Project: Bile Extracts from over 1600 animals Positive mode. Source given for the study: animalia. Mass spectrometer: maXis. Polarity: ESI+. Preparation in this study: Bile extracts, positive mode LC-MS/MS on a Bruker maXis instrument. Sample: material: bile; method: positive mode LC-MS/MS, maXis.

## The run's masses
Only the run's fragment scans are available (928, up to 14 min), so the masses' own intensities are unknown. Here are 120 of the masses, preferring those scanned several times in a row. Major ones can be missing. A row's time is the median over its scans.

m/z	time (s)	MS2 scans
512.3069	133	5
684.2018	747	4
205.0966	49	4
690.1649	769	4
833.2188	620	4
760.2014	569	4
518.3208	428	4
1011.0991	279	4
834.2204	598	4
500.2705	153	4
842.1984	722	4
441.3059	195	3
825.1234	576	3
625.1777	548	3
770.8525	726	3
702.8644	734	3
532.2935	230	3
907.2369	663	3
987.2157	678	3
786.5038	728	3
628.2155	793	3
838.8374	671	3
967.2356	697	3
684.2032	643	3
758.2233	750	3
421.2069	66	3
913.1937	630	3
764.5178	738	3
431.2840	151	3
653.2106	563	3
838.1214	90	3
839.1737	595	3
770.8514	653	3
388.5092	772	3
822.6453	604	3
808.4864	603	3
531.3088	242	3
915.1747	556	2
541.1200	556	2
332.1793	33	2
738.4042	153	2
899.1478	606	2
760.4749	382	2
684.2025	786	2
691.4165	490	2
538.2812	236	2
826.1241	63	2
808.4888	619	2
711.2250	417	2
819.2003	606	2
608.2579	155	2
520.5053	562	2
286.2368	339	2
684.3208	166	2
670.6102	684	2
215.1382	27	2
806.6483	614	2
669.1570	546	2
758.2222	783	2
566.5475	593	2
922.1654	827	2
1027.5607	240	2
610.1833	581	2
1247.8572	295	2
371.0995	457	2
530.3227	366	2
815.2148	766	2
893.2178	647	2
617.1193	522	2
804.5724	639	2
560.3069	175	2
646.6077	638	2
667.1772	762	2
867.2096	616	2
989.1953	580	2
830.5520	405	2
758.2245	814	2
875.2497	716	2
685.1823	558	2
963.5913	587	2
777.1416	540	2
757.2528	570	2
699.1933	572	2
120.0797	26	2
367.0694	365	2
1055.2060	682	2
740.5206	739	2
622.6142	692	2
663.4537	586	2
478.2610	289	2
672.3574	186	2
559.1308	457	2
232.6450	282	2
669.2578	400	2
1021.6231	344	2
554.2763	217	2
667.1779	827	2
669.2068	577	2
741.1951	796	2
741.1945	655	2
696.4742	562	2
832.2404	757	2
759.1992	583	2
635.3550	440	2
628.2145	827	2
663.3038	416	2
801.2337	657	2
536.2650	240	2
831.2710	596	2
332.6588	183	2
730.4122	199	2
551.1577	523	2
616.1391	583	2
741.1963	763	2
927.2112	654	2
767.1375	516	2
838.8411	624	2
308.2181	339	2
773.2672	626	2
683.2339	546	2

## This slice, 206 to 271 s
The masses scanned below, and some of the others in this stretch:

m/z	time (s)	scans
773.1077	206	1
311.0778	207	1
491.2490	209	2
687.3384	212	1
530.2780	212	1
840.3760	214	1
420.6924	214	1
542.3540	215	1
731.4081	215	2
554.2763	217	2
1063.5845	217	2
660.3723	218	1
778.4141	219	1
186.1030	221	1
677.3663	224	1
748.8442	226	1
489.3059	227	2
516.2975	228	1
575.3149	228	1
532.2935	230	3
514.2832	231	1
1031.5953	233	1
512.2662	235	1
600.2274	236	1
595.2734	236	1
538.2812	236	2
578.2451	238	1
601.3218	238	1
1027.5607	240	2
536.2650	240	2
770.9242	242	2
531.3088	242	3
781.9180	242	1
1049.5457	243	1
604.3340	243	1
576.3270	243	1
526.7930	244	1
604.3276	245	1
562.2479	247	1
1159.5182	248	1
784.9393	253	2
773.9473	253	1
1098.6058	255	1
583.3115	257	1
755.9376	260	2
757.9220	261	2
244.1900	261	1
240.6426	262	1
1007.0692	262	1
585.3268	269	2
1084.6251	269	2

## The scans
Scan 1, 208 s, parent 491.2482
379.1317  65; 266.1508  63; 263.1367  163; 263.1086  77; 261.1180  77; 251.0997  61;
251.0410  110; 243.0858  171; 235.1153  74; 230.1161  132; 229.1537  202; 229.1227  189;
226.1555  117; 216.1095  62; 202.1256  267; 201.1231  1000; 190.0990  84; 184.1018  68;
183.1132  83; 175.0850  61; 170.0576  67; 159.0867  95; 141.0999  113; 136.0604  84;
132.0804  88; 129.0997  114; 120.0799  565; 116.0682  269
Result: Best ion formula, uncertain: C24H35N4O7+.
Peaks:
  263.1367: C14H19N2O3+
  261.1180: C9H17N4O5+
  251.0997: C12H15N2O4+
  235.1153: C10H19O6+
  230.1161: C14H16NO2+
  229.1537: C11H21N2O3+
  201.1231: C9H17N2O3+
  175.0850: C10H11N2O+
  159.0867: C5H11N4O2+
  136.0604: C4H10NO4+
  132.0804: C9H10N+
  120.0799: C8H10N+

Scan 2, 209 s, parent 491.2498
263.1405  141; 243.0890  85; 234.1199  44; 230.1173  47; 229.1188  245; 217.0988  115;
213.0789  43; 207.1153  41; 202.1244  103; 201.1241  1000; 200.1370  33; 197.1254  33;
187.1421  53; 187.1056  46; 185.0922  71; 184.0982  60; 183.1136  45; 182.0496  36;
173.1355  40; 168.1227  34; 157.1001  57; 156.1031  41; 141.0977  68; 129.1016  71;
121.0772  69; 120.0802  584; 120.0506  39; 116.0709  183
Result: Best ion formula, uncertain: C24H35N4O7+.
Peaks:
  263.1405: C19H19O+
  243.0890: C17H11N2+
  230.1173: C14H16NO2+
  229.1188: C13H15N3O+•
  217.0988: C17H13+
  207.1153: C16H15+
  201.1241: C12H15N3+•
  187.1421: C9H19N2O2+
  187.1056: C8H15N2O3+
  185.0922: C8H13N2O3+
  157.1001: C12H13+
  129.1016: C6H13N2O+
  120.0802: C8H10N+
  116.0709: C5H10NO2+

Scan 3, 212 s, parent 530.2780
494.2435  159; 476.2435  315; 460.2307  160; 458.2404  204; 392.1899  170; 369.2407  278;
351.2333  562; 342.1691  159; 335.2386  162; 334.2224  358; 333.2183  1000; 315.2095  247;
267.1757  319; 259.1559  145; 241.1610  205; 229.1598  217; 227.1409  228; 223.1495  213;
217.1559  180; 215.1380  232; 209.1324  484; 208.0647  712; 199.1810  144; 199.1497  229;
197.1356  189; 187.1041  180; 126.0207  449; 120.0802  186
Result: Likely formula C26H43NO8S ([M+H]+, ion C26H44NO8S+). Class: Steroids and steroid derivatives.
Chance of each structure for C26H43NO8S [M+H]+:
  0.20 CC(C=CC(=O)NCCS(=O)(=O)O)C1CCC2C3C(O)C(O)C4CC(O)CCC4(C)C3CC(O)C12C
  0.03 CC(CCC(=O)NCCS(=O)(=O)O)C1CCC2C3C(O)CC4CC(O)CC(=O)C4(C)C3CC(O)C12C (in silico)
  0.77 something else
Peaks:
  476.2435: C26H38NO5S+
  369.2407: C24H33O3+
  351.2333: C21H35O2S+
  335.2386: C21H35OS+
  333.2183: C24H29O+
  315.2095: C24H27+
  267.1757: C16H27OS+
  259.1559: C16H21NO2+•
  241.1610: C14H25OS+
  229.1598: C13H25OS+
  227.1409: C16H19O+
  223.1495: C14H23S+
  209.1324: C16H17+
  199.1497: C12H23S+
  197.1356: C12H21S+
  126.0207: C2H8NO3S+
  120.0802: C8H10N+

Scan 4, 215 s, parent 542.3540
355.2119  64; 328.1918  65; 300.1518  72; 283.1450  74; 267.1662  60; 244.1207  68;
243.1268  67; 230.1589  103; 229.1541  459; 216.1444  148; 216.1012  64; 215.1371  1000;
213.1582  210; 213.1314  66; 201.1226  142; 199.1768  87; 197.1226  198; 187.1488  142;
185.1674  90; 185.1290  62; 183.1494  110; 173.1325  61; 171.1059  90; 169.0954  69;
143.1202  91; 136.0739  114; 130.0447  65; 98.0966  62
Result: Best ion formula, uncertain: C26H48N5O7+.
Peaks:
  300.1518: C13H22N3O5+
  283.1450: C22H19+
  229.1541: C11H21N2O3+
  216.1444: C8H18N5O2+
  216.1012: C13H14NO2+
  215.1371: C10H19N2O3+
  213.1582: C11H21N2O2+
  201.1226: C9H17N2O3+
  197.1226: C5H17N4O4+
  183.1494: C10H19N2O+
  173.1325: C13H17+
  169.0954: C8H13N2O2+
  98.0966: C6H12N+

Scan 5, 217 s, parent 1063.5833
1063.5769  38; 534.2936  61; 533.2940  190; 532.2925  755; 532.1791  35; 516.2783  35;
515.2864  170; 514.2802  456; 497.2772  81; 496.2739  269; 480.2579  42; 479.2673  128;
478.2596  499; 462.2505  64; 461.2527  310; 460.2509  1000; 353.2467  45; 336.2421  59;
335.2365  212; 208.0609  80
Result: Ion formula C52H91N2O16S2+; adduct and structure open.

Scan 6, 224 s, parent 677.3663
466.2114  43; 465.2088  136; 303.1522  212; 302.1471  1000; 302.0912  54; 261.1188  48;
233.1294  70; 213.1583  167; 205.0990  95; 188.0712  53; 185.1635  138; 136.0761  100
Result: Likely formula C36H48N6O7 ([M+H]+, ion C36H49N6O7+).
Chance of each structure for C36H48N6O7 [M+H]+:
  0.20 CCC(C)C(N)C(=O)NC(C(=O)NC(Cc1ccc(O)cc1)C(=O)N1CCCC1C(=O)NC(Cc1c[nH]c2ccccc12)C(=O)O)C(C)C
  0.13 CCC(C)C(NC(=O)C(N)C(C)C)C(=O)NC(Cc1ccc(O)cc1)C(=O)N1CCCC1C(=O)NC(Cc1c[nH]c2ccccc12)C(=O)O (in silico)
  0.67 something else
Peaks:
  302.0912: C18H12N3O2+
  261.1188: C9H17N4O5+
  213.1583: C11H21N2O2+
  205.0990: C16H13+
  185.1635: C10H21N2O+

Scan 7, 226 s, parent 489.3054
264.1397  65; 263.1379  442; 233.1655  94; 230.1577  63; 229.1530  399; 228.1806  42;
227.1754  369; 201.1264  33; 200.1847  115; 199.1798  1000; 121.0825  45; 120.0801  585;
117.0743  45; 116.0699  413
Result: Ion formula C26H41N4O5+; adduct and structure open.
Peaks:
  263.1379: C14H19N2O3+
  229.1530: C11H21N2O3+
  227.1754: C12H23N2O2+
  199.1798: C11H23N2O+
  120.0801: C8H10N+
  116.0699: C5H10NO2+

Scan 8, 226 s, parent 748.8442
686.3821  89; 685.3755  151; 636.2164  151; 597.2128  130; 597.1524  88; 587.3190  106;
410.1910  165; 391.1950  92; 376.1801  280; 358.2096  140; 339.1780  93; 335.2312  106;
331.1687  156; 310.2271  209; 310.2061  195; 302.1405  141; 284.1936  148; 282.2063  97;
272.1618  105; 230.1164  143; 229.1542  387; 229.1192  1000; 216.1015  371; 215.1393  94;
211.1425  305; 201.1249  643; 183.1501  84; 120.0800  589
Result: Small ions: 120.0800 C8H10N+. Often a marker: 120.0800 (phenylalanine immonium); isomers are possible.

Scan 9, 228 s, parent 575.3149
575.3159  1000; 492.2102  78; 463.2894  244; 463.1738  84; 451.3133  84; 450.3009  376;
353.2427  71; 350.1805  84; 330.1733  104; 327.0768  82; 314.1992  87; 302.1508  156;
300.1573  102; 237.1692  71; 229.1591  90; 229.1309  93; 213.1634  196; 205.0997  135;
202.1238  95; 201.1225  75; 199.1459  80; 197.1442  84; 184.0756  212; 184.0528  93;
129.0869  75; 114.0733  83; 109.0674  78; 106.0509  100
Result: No annotation.

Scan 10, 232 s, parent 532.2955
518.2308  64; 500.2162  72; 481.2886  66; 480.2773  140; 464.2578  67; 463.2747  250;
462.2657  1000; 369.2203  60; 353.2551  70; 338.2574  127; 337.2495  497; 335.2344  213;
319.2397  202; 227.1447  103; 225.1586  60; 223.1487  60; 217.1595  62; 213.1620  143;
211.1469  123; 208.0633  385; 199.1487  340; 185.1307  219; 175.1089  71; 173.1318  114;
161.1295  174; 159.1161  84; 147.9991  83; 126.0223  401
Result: Likely formula C26H45NO8S ([M+H]+, ion C26H46NO8S+).

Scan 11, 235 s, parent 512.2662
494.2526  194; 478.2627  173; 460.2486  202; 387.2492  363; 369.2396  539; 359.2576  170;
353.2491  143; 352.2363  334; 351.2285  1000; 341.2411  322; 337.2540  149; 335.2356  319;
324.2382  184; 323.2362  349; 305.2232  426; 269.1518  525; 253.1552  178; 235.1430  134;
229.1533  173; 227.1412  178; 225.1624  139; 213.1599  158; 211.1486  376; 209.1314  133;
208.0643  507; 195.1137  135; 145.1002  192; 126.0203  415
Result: Likely formula C26H41NO7S ([M+H]+, ion C26H42NO7S+). Class: Steroids and steroid derivatives.
Chance of each structure for C26H41NO7S [M+H]+:
  0.13 CC(CCC(=O)NCCS(=O)(=O)O)C1CCC2C3C(=O)CC4CC(O)CCC4(C)C3CC(=O)C12C (in silico)
  0.87 something else
Peaks:
  494.2526: C26H40NO6S+
  387.2492: C24H35O4+
  369.2396: C24H33O3+
  353.2491: C21H37O2S+
  352.2363: C24H32O2+•
  351.2285: C24H31O2+
  337.2540: C21H37OS+
  335.2356: C24H31O+
  324.2382: C15H34NO6+
  323.2362: C23H31O+
  305.2232: C23H29+
  269.1518: C18H21O2+
  227.1412: C16H19O+
  225.1624: C17H21+
  209.1314: C16H17+
  145.1002: C11H13+
  126.0203: C2H8NO3S+

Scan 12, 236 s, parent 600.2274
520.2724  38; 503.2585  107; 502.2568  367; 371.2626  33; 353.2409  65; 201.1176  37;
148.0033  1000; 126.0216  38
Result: Best ion formula, uncertain: C26H43NNaO9S2+. This ion alone may not settle the call.
Peaks:
  502.2568: C26H41NNaO5S+
  353.2409: C22H34NaO2+
  148.0033: C2H7NNaO3S+

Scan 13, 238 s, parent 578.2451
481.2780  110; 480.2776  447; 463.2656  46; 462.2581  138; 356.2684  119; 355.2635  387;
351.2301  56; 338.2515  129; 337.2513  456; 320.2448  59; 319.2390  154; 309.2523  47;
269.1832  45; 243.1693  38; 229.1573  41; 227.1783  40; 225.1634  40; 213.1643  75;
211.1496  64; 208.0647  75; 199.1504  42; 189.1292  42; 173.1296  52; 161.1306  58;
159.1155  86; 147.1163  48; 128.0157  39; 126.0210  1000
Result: Ion formula C26H44NO9S2+; adduct and structure open.
Peaks:
  480.2776: C26H42NO5S+
  463.2656: C26H39O7+
  462.2581: C26H38O7+•
  351.2301: C24H31O2+
  337.2513: C24H33O+
  319.2390: C24H31+
  229.1573: C16H21O+
  211.1496: C13H23S+
  199.1504: C12H23S+
  189.1292: C10H21OS+
  161.1306: C12H17+
  159.1155: C12H15+
  147.1163: C11H15+
  126.0210: C2H8NO3S+

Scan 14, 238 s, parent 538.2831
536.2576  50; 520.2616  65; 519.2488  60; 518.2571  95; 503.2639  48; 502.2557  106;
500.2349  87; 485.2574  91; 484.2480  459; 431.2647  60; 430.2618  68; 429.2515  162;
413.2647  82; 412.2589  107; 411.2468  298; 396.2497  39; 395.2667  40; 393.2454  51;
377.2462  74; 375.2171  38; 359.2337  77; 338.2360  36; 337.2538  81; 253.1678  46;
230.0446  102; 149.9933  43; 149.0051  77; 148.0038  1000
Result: Ion formula C26H45NNaO7S+; adduct and structure open. A better scan would help confirm this.
Peaks:
  430.2618: C22H40NO5S+
  393.2454: C23H37O3S+
  377.2462: C21H38NaO2S+
  148.0038: C2H7NNaO3S+

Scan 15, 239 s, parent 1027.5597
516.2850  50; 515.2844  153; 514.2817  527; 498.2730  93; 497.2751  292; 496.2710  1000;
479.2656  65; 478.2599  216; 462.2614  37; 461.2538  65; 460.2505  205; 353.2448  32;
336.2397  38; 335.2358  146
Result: Ion formula C52H87N2O14S2+; adduct and structure open.

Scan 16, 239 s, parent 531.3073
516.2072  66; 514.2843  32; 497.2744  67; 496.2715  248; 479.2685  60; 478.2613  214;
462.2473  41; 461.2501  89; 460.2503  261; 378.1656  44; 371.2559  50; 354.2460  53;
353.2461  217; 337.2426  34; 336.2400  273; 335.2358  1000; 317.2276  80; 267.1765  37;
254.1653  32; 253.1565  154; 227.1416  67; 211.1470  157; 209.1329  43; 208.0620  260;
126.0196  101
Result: Likely formula C26H43NO7S ([M+NH4]+, ion C26H47N2O7S+).
Chance of each structure for C26H43NO7S [M+NH4]+:
  0.48 7-oxo-taurodeoxycholate, CC(CCC(=O)NCCS(=O)(=O)O)C1CCC2C3C(=O)CC4CC(O)CCC4(C)C3CC(O)C12C
  0.52 something else
Peaks:
  496.2715: C26H42NO6S+
  478.2613: C26H40NO5S+
  462.2473: C22H40NO7S+
  460.2503: C26H38NO4S+
  371.2559: C24H35O3+
  317.2276: C21H33S+
  227.1416: C16H19O+
  211.1470: C16H19+
  208.0620: C7H14NO4S+

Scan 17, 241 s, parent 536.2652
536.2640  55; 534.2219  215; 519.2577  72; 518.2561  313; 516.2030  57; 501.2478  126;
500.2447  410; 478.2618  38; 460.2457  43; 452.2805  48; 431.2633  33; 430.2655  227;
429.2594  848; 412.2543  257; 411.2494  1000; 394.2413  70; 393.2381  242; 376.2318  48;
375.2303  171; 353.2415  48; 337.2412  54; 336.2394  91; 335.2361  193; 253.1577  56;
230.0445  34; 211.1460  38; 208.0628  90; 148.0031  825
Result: Appears at about the same time as scan 16, and the two masses fit one molecule, C26H43NO7S, as [M+NH4]+ there and [M+Na]+ here. Level 3: C26H43NO7S | [M+Na]+ | O=S(=O)(O)CCNC(=O)CCC(C)C1CCC2C3C(O)CC4CC(=O)CCC4(C)C3CC(O)C12C or isomer.
Peaks:
  536.2640: C26H43NNaO7S+ (precursor)
  478.2618: C26H40NO5S+
  460.2457: C24H39NNaO4S+
  375.2303: C21H36NaO2S+
  353.2415: C22H34NaO2+
  208.0628: C7H14NO4S+

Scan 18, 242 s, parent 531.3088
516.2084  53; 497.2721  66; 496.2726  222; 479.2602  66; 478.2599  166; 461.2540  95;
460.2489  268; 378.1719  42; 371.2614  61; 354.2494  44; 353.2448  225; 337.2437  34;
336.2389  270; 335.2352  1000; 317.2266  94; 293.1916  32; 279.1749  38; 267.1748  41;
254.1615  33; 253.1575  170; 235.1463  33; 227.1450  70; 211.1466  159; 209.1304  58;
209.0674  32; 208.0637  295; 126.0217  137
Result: Comes out with scan 17, and together they fit one molecule, C26H43NO7S, as [M+Na]+ there and [M+NH4]+ here. That would make the ion C26H47N2O7S+.
Peaks:
  496.2726: C26H42NO6S+
  478.2599: C26H40NO5S+
  460.2489: C26H38NO4S+
  371.2614: C21H39O3S+
  267.1748: C16H27OS+
  227.1450: C13H23OS+
  211.1466: C16H19+
  208.0637: C7H14NO4S+
  126.0217: C2H8NO3S+

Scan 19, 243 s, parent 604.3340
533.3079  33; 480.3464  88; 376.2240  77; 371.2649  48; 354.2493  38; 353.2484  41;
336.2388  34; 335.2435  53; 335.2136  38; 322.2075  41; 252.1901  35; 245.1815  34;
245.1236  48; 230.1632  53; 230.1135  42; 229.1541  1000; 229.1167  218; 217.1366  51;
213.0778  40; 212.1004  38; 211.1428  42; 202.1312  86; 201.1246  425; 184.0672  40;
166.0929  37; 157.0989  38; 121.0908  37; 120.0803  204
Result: Best ion formula, uncertain: C30H46N5O8+.
Peaks:
  376.2240: C25H30NO2+
  335.2435: C18H31N4O2+
  322.2075: C12H28N5O5+
  245.1236: C9H17N4O4+
  230.1632: C14H20N3+
  229.1541: C11H21N2O3+
  229.1167: C10H17N2O4+
  211.1428: C11H19N2O2+
  201.1246: C12H15N3+•
  120.0803: C8H10N+

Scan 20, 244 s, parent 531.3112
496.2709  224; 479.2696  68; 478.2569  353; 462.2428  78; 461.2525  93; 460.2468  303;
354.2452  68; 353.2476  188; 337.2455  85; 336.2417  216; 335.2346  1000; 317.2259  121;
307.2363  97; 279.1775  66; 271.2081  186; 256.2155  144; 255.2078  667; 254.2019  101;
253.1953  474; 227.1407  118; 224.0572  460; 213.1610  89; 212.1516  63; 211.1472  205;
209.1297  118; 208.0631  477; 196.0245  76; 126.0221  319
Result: Elutes with scan 17, and the two masses fit one molecule, C26H43NO7S, as [M+Na]+ there and [M+NH4]+ here. That would make the ion C26H47N2O7S+.
Chance of each structure for C26H43NO7S [M+NH4]+:
  0.39 7-oxo-taurodeoxycholate, CC(CCC(=O)NCCS(=O)(=O)O)C1CCC2C3C(=O)CC4CC(O)CCC4(C)C3CC(O)C12C
  0.61 something else
Peaks:
  496.2709: C26H42NO6S+
  478.2569: C26H40NO5S+
  307.2363: C18H31N2O2+
  271.2081: C16H31OS+
  256.2155: C19H28+•
  255.2078: C19H27+
  254.2019: C19H26+•
  253.1953: C19H25+
  227.1407: C16H19O+
  224.0572: C7H14NO5S+
  211.1472: C16H19+
  209.1297: C8H21N2O2S+
  208.0631: C7H14NO4S+
  126.0221: C2H8NO3S+

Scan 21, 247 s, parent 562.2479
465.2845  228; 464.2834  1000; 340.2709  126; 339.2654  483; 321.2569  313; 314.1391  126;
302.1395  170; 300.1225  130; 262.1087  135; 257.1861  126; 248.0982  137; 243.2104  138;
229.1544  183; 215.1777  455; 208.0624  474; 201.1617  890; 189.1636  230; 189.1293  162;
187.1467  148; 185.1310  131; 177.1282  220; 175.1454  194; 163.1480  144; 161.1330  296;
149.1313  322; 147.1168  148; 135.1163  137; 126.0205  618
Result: Ion formula C26H44NO8S2+; adduct and structure open.
Peaks:
  339.2654: C24H35O+
  321.2569: C24H33+
  314.1391: C15H24NO4S+
  302.1395: C14H24NO4S+
  300.1225: C17H18NO4+
  262.1087: C11H20NO4S+
  243.2104: C18H27+
  215.1777: C16H23+
  208.0624: C7H14NO4S+
  201.1617: C15H21+
  189.1636: C14H21+
  189.1293: C10H21OS+
  187.1467: C14H19+
  185.1310: C14H17+
  163.1480: C12H19+
  149.1313: C11H17+
  147.1168: C11H15+
  135.1163: C10H15+
  126.0205: C2H8NO3S+

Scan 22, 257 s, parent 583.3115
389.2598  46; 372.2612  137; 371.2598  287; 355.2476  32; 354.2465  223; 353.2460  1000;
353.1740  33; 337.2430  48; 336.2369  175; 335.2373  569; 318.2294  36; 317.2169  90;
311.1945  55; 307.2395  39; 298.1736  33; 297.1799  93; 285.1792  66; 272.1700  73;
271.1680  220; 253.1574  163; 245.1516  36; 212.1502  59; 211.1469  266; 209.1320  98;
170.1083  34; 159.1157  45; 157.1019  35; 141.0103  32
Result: Likely formula C30H46O11 ([M+H]+, ion C30H47O11+).
Peaks:
  353.2460: C24H33O2+
  271.1680: C18H23O2+
  253.1574: C18H21O+
  211.1469: C16H19+
  209.1320: C16H17+
  159.1157: C12H15+

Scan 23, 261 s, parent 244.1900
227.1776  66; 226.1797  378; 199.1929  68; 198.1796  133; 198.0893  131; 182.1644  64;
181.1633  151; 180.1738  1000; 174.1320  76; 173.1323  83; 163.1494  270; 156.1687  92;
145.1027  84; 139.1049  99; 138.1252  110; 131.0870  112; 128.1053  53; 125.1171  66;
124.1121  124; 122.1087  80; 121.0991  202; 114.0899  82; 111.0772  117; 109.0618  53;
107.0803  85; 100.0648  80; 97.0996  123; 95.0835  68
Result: Likely formula C13H25NO3 ([M+H]+, ion C13H26NO3+).
Chance of each structure for C13H25NO3 [M+H]+:
  0.45 N-Undecanoylglycine, CCCCCCCCCCC(=O)NCC(=O)O
  0.55 something else
Peaks:
  226.1797: C13H24NO2+
  180.1738: C12H22N+
  173.1323: C13H17+
  128.1053: C7H14NO+
  124.1121: C8H14N+
  114.0899: C6H12NO+

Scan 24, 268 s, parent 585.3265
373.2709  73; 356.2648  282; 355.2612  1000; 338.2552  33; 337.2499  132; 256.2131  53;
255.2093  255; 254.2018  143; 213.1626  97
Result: Ion formula C30H49O11+; adduct and structure open.
Chance of each structure for C30H48O11 [M+H]+:
  0.08 hyocholate 6-O-(beta-glucuronate), CC(CCC(=O)O)C1CCC2C3C(O)C(OC4OC(C(=O)O)C(O)C(O)C4O)C4CC(O)CCC4(C)C3CCC12C
  0.06 CC(CCC(=O)O)C1CCC2C3C(OC4OC(C(=O)O)C(O)C(O)C4O)C(O)C4CC(O)CCC4(C)C3CCC12C
  0.86 something else
Peaks:
  373.2709: C24H37O3+
  355.2612: C24H35O2+
  255.2093: C19H27+
  254.2018: C19H26+•
  213.1626: C16H21+

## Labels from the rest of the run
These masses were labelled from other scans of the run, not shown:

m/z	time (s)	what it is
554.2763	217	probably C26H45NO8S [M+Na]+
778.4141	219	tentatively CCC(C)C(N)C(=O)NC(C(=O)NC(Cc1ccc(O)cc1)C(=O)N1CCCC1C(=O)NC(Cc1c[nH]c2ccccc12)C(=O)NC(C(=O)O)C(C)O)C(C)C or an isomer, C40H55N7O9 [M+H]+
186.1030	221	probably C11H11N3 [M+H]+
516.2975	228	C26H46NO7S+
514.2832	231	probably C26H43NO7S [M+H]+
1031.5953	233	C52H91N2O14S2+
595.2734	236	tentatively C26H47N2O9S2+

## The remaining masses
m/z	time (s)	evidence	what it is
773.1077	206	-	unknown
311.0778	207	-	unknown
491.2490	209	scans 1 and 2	tentatively C24H35N4O7+
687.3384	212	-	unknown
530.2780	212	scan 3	probably C26H43NO8S [M+H]+
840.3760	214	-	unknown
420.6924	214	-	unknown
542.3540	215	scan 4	tentatively C26H48N5O7+
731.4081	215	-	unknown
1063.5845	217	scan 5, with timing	probably [2M+H]+ of the molecule that gives 554.2763 (C26H45NO8S)
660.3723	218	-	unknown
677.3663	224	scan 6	probably C36H48N6O7 [M+H]+
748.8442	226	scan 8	unknown
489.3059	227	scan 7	C26H41N4O5+
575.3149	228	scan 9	unknown
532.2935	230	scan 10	probably C26H45NO8S [M+H]+
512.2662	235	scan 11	probably C26H41NO7S [M+H]+
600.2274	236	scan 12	tentatively C26H43NNaO9S2+
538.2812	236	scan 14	probably C26H45NNaO7S+
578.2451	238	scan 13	C26H44NO9S2+
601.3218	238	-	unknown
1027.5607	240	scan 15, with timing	probably [2M+H]+ of the molecule that gives 536.2650 (C26H43NO7S)
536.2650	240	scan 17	tentatively CC(CCC(=O)NCCS(=O)(=O)O)C1CCC2C3C(O)CC4CC(=O)CCC4(C)C3CC(O)C12C or an isomer, C26H43NO7S [M+Na]+
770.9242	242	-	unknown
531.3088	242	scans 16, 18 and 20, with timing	probably [M+NH4]+ of the molecule that gives 536.2650 (C26H43NO7S)
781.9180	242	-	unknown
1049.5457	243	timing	probably [2M+Na]+ of the molecule that gives 536.2650 (C26H43NO7S)
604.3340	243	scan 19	tentatively C30H46N5O8+
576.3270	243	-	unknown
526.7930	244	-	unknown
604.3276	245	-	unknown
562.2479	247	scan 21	C26H44NO8S2+
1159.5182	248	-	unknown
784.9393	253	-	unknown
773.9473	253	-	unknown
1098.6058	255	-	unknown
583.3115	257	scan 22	probably C30H46O11 [M+H]+
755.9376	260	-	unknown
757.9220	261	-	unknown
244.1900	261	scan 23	probably C13H25NO3 [M+H]+
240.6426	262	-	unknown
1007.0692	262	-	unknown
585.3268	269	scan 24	C30H49O11+
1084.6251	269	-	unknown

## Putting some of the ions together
- At 217 s, 2 masses probably come from one molecule, C26H45NO8S: 554.2763 [M+Na]+ and 1063.5845 [2M+H]+.
- At 240 s, 4 masses probably come from one molecule, tentatively CC(CCC(=O)NCCS(=O)(=O)O)C1CCC2C3C(O)CC4CC(=O)CCC4(C)C3CC(O)C12C or an isomer (C26H43NO7S): 536.2650 [M+Na]+, 531.3088 [M+NH4]+, 1027.5607 [2M+H]+ and 1049.5457 [2M+Na]+.